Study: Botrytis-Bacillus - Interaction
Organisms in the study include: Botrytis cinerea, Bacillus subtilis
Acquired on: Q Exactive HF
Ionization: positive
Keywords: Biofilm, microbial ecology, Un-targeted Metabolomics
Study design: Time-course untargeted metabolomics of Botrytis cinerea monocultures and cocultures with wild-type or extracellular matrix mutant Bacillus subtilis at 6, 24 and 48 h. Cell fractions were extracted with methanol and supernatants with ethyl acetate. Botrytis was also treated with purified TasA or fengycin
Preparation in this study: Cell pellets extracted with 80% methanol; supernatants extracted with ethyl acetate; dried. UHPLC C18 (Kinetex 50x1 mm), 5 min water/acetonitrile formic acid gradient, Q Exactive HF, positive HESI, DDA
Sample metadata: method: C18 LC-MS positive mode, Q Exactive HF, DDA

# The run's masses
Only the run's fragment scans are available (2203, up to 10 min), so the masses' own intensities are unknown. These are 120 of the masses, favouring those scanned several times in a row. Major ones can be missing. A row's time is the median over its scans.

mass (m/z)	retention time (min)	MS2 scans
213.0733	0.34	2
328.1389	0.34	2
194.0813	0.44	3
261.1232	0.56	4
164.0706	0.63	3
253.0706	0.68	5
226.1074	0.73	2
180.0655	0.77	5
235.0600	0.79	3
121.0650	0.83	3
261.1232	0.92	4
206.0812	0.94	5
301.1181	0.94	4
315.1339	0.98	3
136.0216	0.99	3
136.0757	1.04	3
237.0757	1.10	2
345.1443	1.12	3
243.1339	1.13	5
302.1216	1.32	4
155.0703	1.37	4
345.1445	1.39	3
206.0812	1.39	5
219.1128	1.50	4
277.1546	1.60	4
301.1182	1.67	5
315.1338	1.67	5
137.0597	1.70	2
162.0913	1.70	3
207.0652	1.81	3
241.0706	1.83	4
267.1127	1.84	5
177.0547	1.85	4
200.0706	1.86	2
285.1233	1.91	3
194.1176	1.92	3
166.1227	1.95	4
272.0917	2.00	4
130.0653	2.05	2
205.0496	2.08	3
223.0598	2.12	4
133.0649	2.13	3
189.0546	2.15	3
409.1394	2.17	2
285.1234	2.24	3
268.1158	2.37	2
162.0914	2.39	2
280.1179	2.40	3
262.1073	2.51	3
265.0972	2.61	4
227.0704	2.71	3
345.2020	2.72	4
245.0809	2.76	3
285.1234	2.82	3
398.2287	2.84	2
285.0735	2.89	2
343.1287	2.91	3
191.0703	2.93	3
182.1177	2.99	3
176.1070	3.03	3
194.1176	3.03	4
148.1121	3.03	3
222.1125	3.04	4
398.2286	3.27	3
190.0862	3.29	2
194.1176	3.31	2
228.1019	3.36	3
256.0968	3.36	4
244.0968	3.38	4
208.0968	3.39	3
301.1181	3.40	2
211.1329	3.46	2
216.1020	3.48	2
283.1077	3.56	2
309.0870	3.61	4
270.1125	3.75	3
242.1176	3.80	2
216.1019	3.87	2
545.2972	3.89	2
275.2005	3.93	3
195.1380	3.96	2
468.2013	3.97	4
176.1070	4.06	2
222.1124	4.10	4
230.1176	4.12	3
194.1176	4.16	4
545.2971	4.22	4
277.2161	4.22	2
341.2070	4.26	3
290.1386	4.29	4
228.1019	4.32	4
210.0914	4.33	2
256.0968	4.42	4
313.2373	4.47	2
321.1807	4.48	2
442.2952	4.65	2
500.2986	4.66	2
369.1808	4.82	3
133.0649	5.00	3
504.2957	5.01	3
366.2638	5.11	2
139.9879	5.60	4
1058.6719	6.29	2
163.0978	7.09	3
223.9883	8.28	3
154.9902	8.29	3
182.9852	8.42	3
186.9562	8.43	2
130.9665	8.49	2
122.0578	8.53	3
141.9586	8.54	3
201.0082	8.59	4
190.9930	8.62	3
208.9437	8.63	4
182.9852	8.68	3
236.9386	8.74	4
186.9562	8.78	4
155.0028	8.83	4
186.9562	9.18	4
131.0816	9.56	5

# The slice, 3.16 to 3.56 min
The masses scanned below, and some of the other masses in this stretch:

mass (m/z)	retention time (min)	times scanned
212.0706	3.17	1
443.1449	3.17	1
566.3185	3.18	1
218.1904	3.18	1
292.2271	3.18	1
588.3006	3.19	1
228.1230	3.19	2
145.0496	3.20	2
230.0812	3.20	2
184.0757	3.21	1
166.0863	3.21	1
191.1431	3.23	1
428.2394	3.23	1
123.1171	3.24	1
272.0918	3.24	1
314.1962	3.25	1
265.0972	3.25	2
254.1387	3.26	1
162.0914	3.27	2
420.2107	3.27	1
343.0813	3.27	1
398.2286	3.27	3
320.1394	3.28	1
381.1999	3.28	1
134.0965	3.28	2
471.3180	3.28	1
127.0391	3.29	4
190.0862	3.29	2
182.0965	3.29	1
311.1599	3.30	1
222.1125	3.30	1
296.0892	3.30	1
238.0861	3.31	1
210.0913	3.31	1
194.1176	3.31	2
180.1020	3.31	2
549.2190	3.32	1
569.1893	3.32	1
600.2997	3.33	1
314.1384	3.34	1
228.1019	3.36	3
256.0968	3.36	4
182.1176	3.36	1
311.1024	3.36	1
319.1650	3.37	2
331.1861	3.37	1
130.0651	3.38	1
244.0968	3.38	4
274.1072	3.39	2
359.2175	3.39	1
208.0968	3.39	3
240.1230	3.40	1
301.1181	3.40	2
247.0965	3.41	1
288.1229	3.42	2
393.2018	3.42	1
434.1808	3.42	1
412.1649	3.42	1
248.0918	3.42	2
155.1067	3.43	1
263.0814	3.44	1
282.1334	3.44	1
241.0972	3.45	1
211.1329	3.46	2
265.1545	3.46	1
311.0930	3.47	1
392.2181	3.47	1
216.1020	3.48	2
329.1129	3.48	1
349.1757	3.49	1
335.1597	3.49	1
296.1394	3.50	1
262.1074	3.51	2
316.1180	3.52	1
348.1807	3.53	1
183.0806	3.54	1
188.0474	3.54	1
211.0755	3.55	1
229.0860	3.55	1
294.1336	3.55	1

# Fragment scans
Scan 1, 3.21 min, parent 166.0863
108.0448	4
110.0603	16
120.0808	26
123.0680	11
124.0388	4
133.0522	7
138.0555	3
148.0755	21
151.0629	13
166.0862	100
C9H12NO2+; most likely C9H11NO2 as [M+H]+. No structure assigned.

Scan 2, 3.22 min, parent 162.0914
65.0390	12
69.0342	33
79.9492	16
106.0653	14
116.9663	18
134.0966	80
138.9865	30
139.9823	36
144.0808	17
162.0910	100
Ion formula C10H12NO+; adduct and structure open.
Structure candidates for C10H11NO [M+H]+, most likely first: 2-methyl-N-phenylprop-2-enamide, C=C(C)C(=O)Nc1ccccc1 0.10 | something else 0.90

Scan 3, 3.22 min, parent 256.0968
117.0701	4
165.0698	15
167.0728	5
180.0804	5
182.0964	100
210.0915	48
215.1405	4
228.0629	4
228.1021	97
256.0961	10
C15H14NO3+; most likely C15H13NO3 as [M+H]+. No structure assigned.
Structure candidates for C15H13NO3 [M+H]+, most likely first: O=Cc1ccc2n1C(Cc1ccccc1)C(=O)OC2 0.31 | something else 0.69

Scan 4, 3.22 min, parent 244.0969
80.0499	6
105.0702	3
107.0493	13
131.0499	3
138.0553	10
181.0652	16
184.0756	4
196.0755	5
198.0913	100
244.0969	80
Ion formula C14H14NO3+; adduct and structure open.

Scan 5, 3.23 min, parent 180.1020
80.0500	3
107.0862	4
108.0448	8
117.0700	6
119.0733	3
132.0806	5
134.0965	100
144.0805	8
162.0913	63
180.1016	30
Ion formula C10H14NO2+; adduct and structure open.

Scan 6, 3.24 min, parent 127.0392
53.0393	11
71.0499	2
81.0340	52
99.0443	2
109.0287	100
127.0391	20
Ion formula C6H7O3+; adduct and structure open.

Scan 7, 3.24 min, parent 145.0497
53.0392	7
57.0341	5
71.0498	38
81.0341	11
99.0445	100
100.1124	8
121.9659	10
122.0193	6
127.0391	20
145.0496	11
Ion formula C6H9O4+; adduct and structure open. May be an in-source fragment.

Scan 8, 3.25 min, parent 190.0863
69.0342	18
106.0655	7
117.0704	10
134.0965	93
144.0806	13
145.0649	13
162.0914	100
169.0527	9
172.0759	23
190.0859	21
Ion formula C11H12NO2+; adduct and structure open.
Structure candidates for C11H11NO2 [M+H]+, most likely first: N-(4-formylphenyl)-2-methylprop-2-enamide, C=C(C)C(=O)Nc1ccc(C=O)cc1 0.18 | something else 0.82

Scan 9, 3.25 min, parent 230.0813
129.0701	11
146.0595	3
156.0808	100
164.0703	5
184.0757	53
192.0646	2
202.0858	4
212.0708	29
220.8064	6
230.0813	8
Level 4: C13H11NO3 | [M+H]+.

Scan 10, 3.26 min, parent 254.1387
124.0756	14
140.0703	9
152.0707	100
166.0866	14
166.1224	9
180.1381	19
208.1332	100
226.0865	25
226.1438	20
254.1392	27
Ion formula C13H20NO4+; adduct and structure open. Class: Carboxylic acids and derivatives.

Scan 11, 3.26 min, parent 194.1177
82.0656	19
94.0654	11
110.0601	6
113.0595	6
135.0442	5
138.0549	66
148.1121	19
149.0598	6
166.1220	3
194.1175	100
Ion formula C11H16NO2+; adduct and structure open. May be an in-source fragment.

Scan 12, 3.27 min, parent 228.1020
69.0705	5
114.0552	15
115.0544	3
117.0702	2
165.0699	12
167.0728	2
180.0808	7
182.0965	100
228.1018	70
Ion formula C14H14NO2+; adduct and structure open.

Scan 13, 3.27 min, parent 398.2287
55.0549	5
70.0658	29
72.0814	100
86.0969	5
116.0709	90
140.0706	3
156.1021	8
C19H32N3O6+; most likely C19H31N3O6 as [M+H]+. No structure assigned. Class: Carboxylic acids and derivatives.

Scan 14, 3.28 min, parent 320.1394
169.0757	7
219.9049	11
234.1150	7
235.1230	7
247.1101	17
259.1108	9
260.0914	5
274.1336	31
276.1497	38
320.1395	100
Ion formula C19H18N3O2+; adduct and structure open.

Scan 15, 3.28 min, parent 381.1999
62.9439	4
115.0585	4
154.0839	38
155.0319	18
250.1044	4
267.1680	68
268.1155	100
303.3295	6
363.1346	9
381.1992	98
C17H30N2NaO6+; most likely C17H30N2O6 as [M+Na]+. No structure assigned. Class: Carboxylic acids and derivatives.
Structure candidates for C17H30N2O6 [M+Na]+, most likely first: CC(C)CC(NC(=O)C(CC(C)C)NC(=O)CCCC(=O)O)C(=O)O (in silico) 0.14 | CCC(C)C(NC(=O)C(CC(C)C)NC(=O)CCCC(=O)O)C(=O)O (in silico) 0.03 | something else 0.83

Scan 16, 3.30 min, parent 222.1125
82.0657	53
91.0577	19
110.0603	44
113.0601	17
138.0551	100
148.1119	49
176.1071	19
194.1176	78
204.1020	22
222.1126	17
C12H16NO3+; most likely C12H15NO3 as [M+H]+. No structure assigned.
Structure candidates for C12H15NO3 [M+H]+, most likely first: CCC(C)C1C(=O)OCc2ccc(C=O)n21 0.30 | Cc1ccc(C=O)n1C1C(=O)OC(C)C1C (in silico) 0.03 | something else 0.67

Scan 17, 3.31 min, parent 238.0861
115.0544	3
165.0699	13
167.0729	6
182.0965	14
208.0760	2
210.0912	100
Ion formula C15H12NO2+; adduct and structure open.

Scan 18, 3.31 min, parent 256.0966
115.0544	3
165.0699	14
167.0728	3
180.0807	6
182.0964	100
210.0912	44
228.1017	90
C15H14NO3+; most likely C15H13NO3 as [M+H]+. No structure assigned.
Structure candidates for C15H13NO3 [M+H]+, most likely first: O=Cc1ccc2n1C(Cc1ccccc1)C(=O)OC2 0.31 | something else 0.69

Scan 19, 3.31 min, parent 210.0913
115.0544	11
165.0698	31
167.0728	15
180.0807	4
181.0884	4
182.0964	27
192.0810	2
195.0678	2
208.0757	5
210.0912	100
Ion formula C14H12NO+; adduct and structure open.

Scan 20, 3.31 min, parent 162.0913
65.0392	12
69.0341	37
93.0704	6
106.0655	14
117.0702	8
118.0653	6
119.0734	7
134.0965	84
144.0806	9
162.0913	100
Ion formula C10H12NO+; adduct and structure open.
Structure candidates for C10H11NO [M+H]+, most likely first: 2-methyl-N-phenylprop-2-enamide, C=C(C)C(=O)Nc1ccccc1 0.10 | something else 0.90

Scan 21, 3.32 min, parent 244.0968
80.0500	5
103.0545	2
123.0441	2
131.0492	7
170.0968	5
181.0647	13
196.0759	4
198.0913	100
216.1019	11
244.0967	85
C14H14NO3+; most likely C14H13NO3 as [M+H]+. No structure assigned.

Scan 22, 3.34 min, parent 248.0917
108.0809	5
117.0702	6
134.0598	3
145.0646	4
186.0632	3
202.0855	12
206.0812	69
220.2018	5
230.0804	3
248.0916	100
C13H14NO4+; most likely C13H13NO4 as [M+H]+. No structure assigned.

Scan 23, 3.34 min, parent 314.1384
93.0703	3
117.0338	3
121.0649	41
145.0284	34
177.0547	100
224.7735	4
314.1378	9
[M+H]+ of feruloyltyramine (C18H19NO4); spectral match. COc1cc(C=CC(=O)NCCc2ccc(O)cc2)ccc1O No standard was run, so an isomer is possible. (Benzenoids / Phenols)

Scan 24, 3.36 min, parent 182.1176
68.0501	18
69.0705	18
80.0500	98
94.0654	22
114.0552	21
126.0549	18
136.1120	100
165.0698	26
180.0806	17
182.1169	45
Ion formula C10H16NO2+; adduct and structure open. Class: Carboxylic acids and derivatives.

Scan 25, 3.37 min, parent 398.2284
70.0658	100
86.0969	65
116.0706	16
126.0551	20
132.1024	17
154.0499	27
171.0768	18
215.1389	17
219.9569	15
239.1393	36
C19H32N3O6+; most likely C19H31N3O6 as [M+H]+. No structure assigned. Class: Carboxylic acids and derivatives.
Structure candidates for C19H31N3O6 [M+H]+, most likely first: CCC(C)C(NC(=O)C1OC1C(=O)NCC(C)C)C(=O)N1CCCC1C(=O)O 0.09 | CCCNC(=O)C1OC1C(=O)NC(C(=O)N1CCCC1C(=O)OC)C(C)CC 0.03 | something else 0.88

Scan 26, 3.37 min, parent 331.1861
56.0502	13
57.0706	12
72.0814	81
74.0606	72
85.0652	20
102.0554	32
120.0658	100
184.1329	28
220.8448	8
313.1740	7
C15H27N2O6+; most likely C15H26N2O6 as [M+H]+. No structure assigned. Class: Carboxylic acids and derivatives.

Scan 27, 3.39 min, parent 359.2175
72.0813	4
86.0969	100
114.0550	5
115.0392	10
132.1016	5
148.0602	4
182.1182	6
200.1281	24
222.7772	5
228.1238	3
C17H31N2O6+; most likely C17H30N2O6 as [M+H]+. No structure assigned. Class: Carboxylic acids and derivatives.
Structure candidates for C17H30N2O6 [M+H]+, most likely first: CCC(C)C(NC(=O)C(NC(=O)CCCC(=O)O)C(C)CC)C(=O)O (in silico) 0.12 | something else 0.88

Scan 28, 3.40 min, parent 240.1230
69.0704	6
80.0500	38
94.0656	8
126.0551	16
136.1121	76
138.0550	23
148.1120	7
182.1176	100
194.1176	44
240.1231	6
C12H18NO4+; most likely C12H17NO4 as [M+H]+. No structure assigned. Class: Carboxylic acids and derivatives.
Structure candidates for C12H17NO4 [M+H]+, most likely first: 2-[2-(2-hydroxyacetyl)pyrrol-1-yl]-3-methylpentanoic acid, CCC(C)C(C(=O)O)n1cccc1C(=O)CO 0.12 | something else 0.88

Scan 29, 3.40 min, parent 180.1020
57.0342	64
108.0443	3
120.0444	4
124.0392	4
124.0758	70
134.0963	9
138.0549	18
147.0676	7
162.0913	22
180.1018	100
C10H14NO2+; most likely C10H13NO2 as [M+H]+. No structure assigned.

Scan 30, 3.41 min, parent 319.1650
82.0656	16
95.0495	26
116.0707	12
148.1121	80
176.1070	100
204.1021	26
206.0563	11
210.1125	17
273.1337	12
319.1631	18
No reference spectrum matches. Formula candidates: C17H23N2O4+ 0.62. Small ions: 148.1121 C10H14N+, 116.0707 C5H10NO2+, 95.0495 C6H7O+, 82.0656 C5H8N+.

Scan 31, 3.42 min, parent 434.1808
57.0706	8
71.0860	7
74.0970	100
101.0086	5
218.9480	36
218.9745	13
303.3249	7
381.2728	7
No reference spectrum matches. No confident formula. Small ions: 74.0970 C4H12N+, 71.0860 C5H11+.

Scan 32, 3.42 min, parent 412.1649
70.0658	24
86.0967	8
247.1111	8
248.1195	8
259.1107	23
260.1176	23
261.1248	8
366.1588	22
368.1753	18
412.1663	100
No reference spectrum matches. No confident formula. Neutral losses: CO2 to 368.1753. Small ions: 86.0967 C5H12N+.

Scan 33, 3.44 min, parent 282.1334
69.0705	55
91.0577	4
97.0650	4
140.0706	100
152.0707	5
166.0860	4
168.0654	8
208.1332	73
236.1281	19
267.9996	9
C14H20NO5+; most likely C14H19NO5 as [M+H]+. No structure assigned. Class: Carboxylic acids and derivatives.
Structure candidates for C14H19NO5 [M+H]+, most likely first: CCC(C)C(C(=O)O)N1C(=O)C2C3CCC(O3)C2C1=O 0.18 | CC(C)CC(C(=O)O)N1C(=O)C2C3CCC(O3)C2C1=O 0.06 | something else 0.76

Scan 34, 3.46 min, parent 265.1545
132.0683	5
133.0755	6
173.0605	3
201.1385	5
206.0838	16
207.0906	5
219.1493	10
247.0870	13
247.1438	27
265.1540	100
Best ion formula, uncertain: C14H21N2O3+. The call may need more than this one scan.
Structure candidates for C14H20N2O3 [M+H]+, most likely first: COc1ccc(C=CC(=O)NCCCCN)cc1O 0.48 | Feruloylputrescine, COc1cc(C=CC(=O)NCCCCN)ccc1O 0.11 | something else 0.41

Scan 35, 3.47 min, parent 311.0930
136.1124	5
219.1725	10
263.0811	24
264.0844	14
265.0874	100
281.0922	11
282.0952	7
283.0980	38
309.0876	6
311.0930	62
Best ion formula, uncertain: C18H15O5+.

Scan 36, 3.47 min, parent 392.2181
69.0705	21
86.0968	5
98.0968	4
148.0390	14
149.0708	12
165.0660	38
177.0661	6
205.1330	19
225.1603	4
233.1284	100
Best ion formula, uncertain: C20H30N3O5+. Class: Carboxylic acids and derivatives.

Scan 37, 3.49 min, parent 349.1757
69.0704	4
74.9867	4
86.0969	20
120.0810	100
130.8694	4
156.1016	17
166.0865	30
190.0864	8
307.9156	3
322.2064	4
C18H25N2O5+; most likely C18H24N2O5 as [M+H]+. No structure assigned. Class: Carboxylic acids and derivatives.

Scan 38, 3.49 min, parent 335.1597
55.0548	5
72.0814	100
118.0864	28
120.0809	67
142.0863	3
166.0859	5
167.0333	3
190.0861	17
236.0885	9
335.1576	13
Best ion formula, uncertain: C17H23N2O5+.

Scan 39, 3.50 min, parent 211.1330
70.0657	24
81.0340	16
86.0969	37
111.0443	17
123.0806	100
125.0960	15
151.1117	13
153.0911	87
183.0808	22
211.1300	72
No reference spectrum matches. No confident formula. Neutral losses: C2H4O2 to 151.1117. Small ions: 125.0960 C8H13O+, 123.0806 C8H11O+, 111.0443 C6H7O2+, 86.0969 C5H12N+, 81.0340 C5H5O+.

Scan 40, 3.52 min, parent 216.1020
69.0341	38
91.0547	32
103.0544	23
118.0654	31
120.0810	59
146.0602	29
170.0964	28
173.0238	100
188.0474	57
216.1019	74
Best ion formula, uncertain: C13H14NO2+.

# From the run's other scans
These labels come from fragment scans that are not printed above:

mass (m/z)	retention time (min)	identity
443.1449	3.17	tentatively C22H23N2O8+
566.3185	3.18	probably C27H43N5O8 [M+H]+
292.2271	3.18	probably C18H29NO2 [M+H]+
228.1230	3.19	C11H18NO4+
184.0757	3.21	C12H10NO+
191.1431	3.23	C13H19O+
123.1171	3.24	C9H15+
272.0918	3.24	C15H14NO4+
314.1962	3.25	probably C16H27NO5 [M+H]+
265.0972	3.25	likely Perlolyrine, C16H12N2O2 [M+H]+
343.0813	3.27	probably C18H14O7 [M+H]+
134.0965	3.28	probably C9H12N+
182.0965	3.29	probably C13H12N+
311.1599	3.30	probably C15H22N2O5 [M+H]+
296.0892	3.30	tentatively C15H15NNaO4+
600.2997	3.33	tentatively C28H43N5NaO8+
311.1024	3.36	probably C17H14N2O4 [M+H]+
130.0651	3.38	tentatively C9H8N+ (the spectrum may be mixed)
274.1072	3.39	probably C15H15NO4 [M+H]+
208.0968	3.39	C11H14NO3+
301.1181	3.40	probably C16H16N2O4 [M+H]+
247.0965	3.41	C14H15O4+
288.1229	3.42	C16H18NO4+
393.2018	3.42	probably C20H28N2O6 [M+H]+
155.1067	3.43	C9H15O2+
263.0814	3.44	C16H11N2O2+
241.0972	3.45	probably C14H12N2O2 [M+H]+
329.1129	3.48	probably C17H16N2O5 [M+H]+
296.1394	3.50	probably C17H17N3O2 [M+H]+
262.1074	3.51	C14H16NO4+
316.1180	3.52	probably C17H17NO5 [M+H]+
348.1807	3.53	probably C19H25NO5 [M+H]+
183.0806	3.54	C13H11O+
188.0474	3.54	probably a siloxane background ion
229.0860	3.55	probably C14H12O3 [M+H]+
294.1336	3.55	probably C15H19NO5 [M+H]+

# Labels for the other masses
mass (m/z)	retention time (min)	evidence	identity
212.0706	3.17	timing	probably [M+H-H2O]+ of the molecule that gives 230.0812 (C13H11NO3)
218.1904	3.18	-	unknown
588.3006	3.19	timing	probably [M+Na]+ of the molecule that gives 566.3185 (C27H43N5O8)
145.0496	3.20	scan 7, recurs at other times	C6H9O4+ (perhaps background, or a peak's tail)
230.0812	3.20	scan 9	probably C13H11NO3 [M+H]+
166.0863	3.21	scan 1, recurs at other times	probably C9H11NO2 [M+H]+ (perhaps background, or a peak's tail)
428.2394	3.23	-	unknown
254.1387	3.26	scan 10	C13H20NO4+
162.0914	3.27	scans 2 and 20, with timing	probably [M+H-H2O]+ of the molecule that gives 180.1020 (C10H13NO2)
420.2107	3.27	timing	probably [M+Na]+ of the molecule that gives 398.2286 (C19H31N3O6)
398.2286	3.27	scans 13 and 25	probably C19H31N3O6 [M+H]+
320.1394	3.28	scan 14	C19H18N3O2+
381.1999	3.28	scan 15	probably C17H30N2O6 [M+Na]+
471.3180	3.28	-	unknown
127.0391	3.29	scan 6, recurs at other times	C6H7O3+ (perhaps background, or a peak's tail)
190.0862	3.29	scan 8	C11H12NO2+
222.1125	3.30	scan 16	probably C12H15NO3 [M+H]+
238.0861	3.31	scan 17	C15H12NO2+
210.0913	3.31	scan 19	C14H12NO+
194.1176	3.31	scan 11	C11H16NO2+
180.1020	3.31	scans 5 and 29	probably C10H13NO2 [M+H]+
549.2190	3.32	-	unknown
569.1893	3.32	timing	probably [2M+Na]+ of the molecule that gives 274.1072 (C15H15NO4)
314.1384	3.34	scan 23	putatively feruloyltyramine, C18H19NO4 [M+H]+
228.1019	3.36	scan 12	C14H14NO2+
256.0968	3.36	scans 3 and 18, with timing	probably [M+H-H2O]+ of the molecule that gives 274.1072 (C15H15NO4)
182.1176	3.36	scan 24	C10H16NO2+
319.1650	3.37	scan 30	unknown
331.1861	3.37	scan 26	probably C15H26N2O6 [M+H]+
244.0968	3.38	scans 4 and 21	probably C14H13NO3 [M+H]+
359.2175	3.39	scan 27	probably C17H30N2O6 [M+H]+
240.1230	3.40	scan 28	probably C12H17NO4 [M+H]+
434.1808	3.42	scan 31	unknown
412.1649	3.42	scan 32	unknown
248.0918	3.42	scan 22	probably C13H13NO4 [M+H]+
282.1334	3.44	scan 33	probably C14H19NO5 [M+H]+
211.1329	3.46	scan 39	unknown
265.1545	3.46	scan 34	tentatively C14H21N2O3+
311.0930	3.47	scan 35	tentatively C18H15O5+
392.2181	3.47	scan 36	tentatively C20H30N3O5+
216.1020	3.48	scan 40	tentatively C13H14NO2+
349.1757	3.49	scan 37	probably C18H24N2O5 [M+H]+
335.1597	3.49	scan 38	tentatively C17H23N2O5+
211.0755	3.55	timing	probably [M+H-H2O]+ of the molecule that gives 229.0860 (C14H12O3)

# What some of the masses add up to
- At 3.18 min, 2 masses probably come from one molecule, C27H43N5O8: 566.3185 [M+H]+ and 588.3006 [M+Na]+.
- At 3.20 min, 2 masses probably come from one molecule, C13H11NO3: 230.0812 [M+H]+ and 212.0706 [M+H-H2O]+.
- At 3.27 min, 2 masses probably come from one molecule, C19H31N3O6: 398.2286 [M+H]+ and 420.2107 [M+Na]+.
- At 3.31 min, 2 masses probably come from one molecule, C10H13NO2: 180.1020 [M+H]+ and 162.0914 [M+H-H2O]+.
- At 3.39 min, 3 masses probably come from one molecule, C15H15NO4: 274.1072 [M+H]+, 256.0968 [M+H-H2O]+ and 569.1893 [2M+Na]+.
- At 3.55 min, 2 masses probably come from one molecule, C14H12O3: 229.0860 [M+H]+ and 211.0755 [M+H-H2O]+.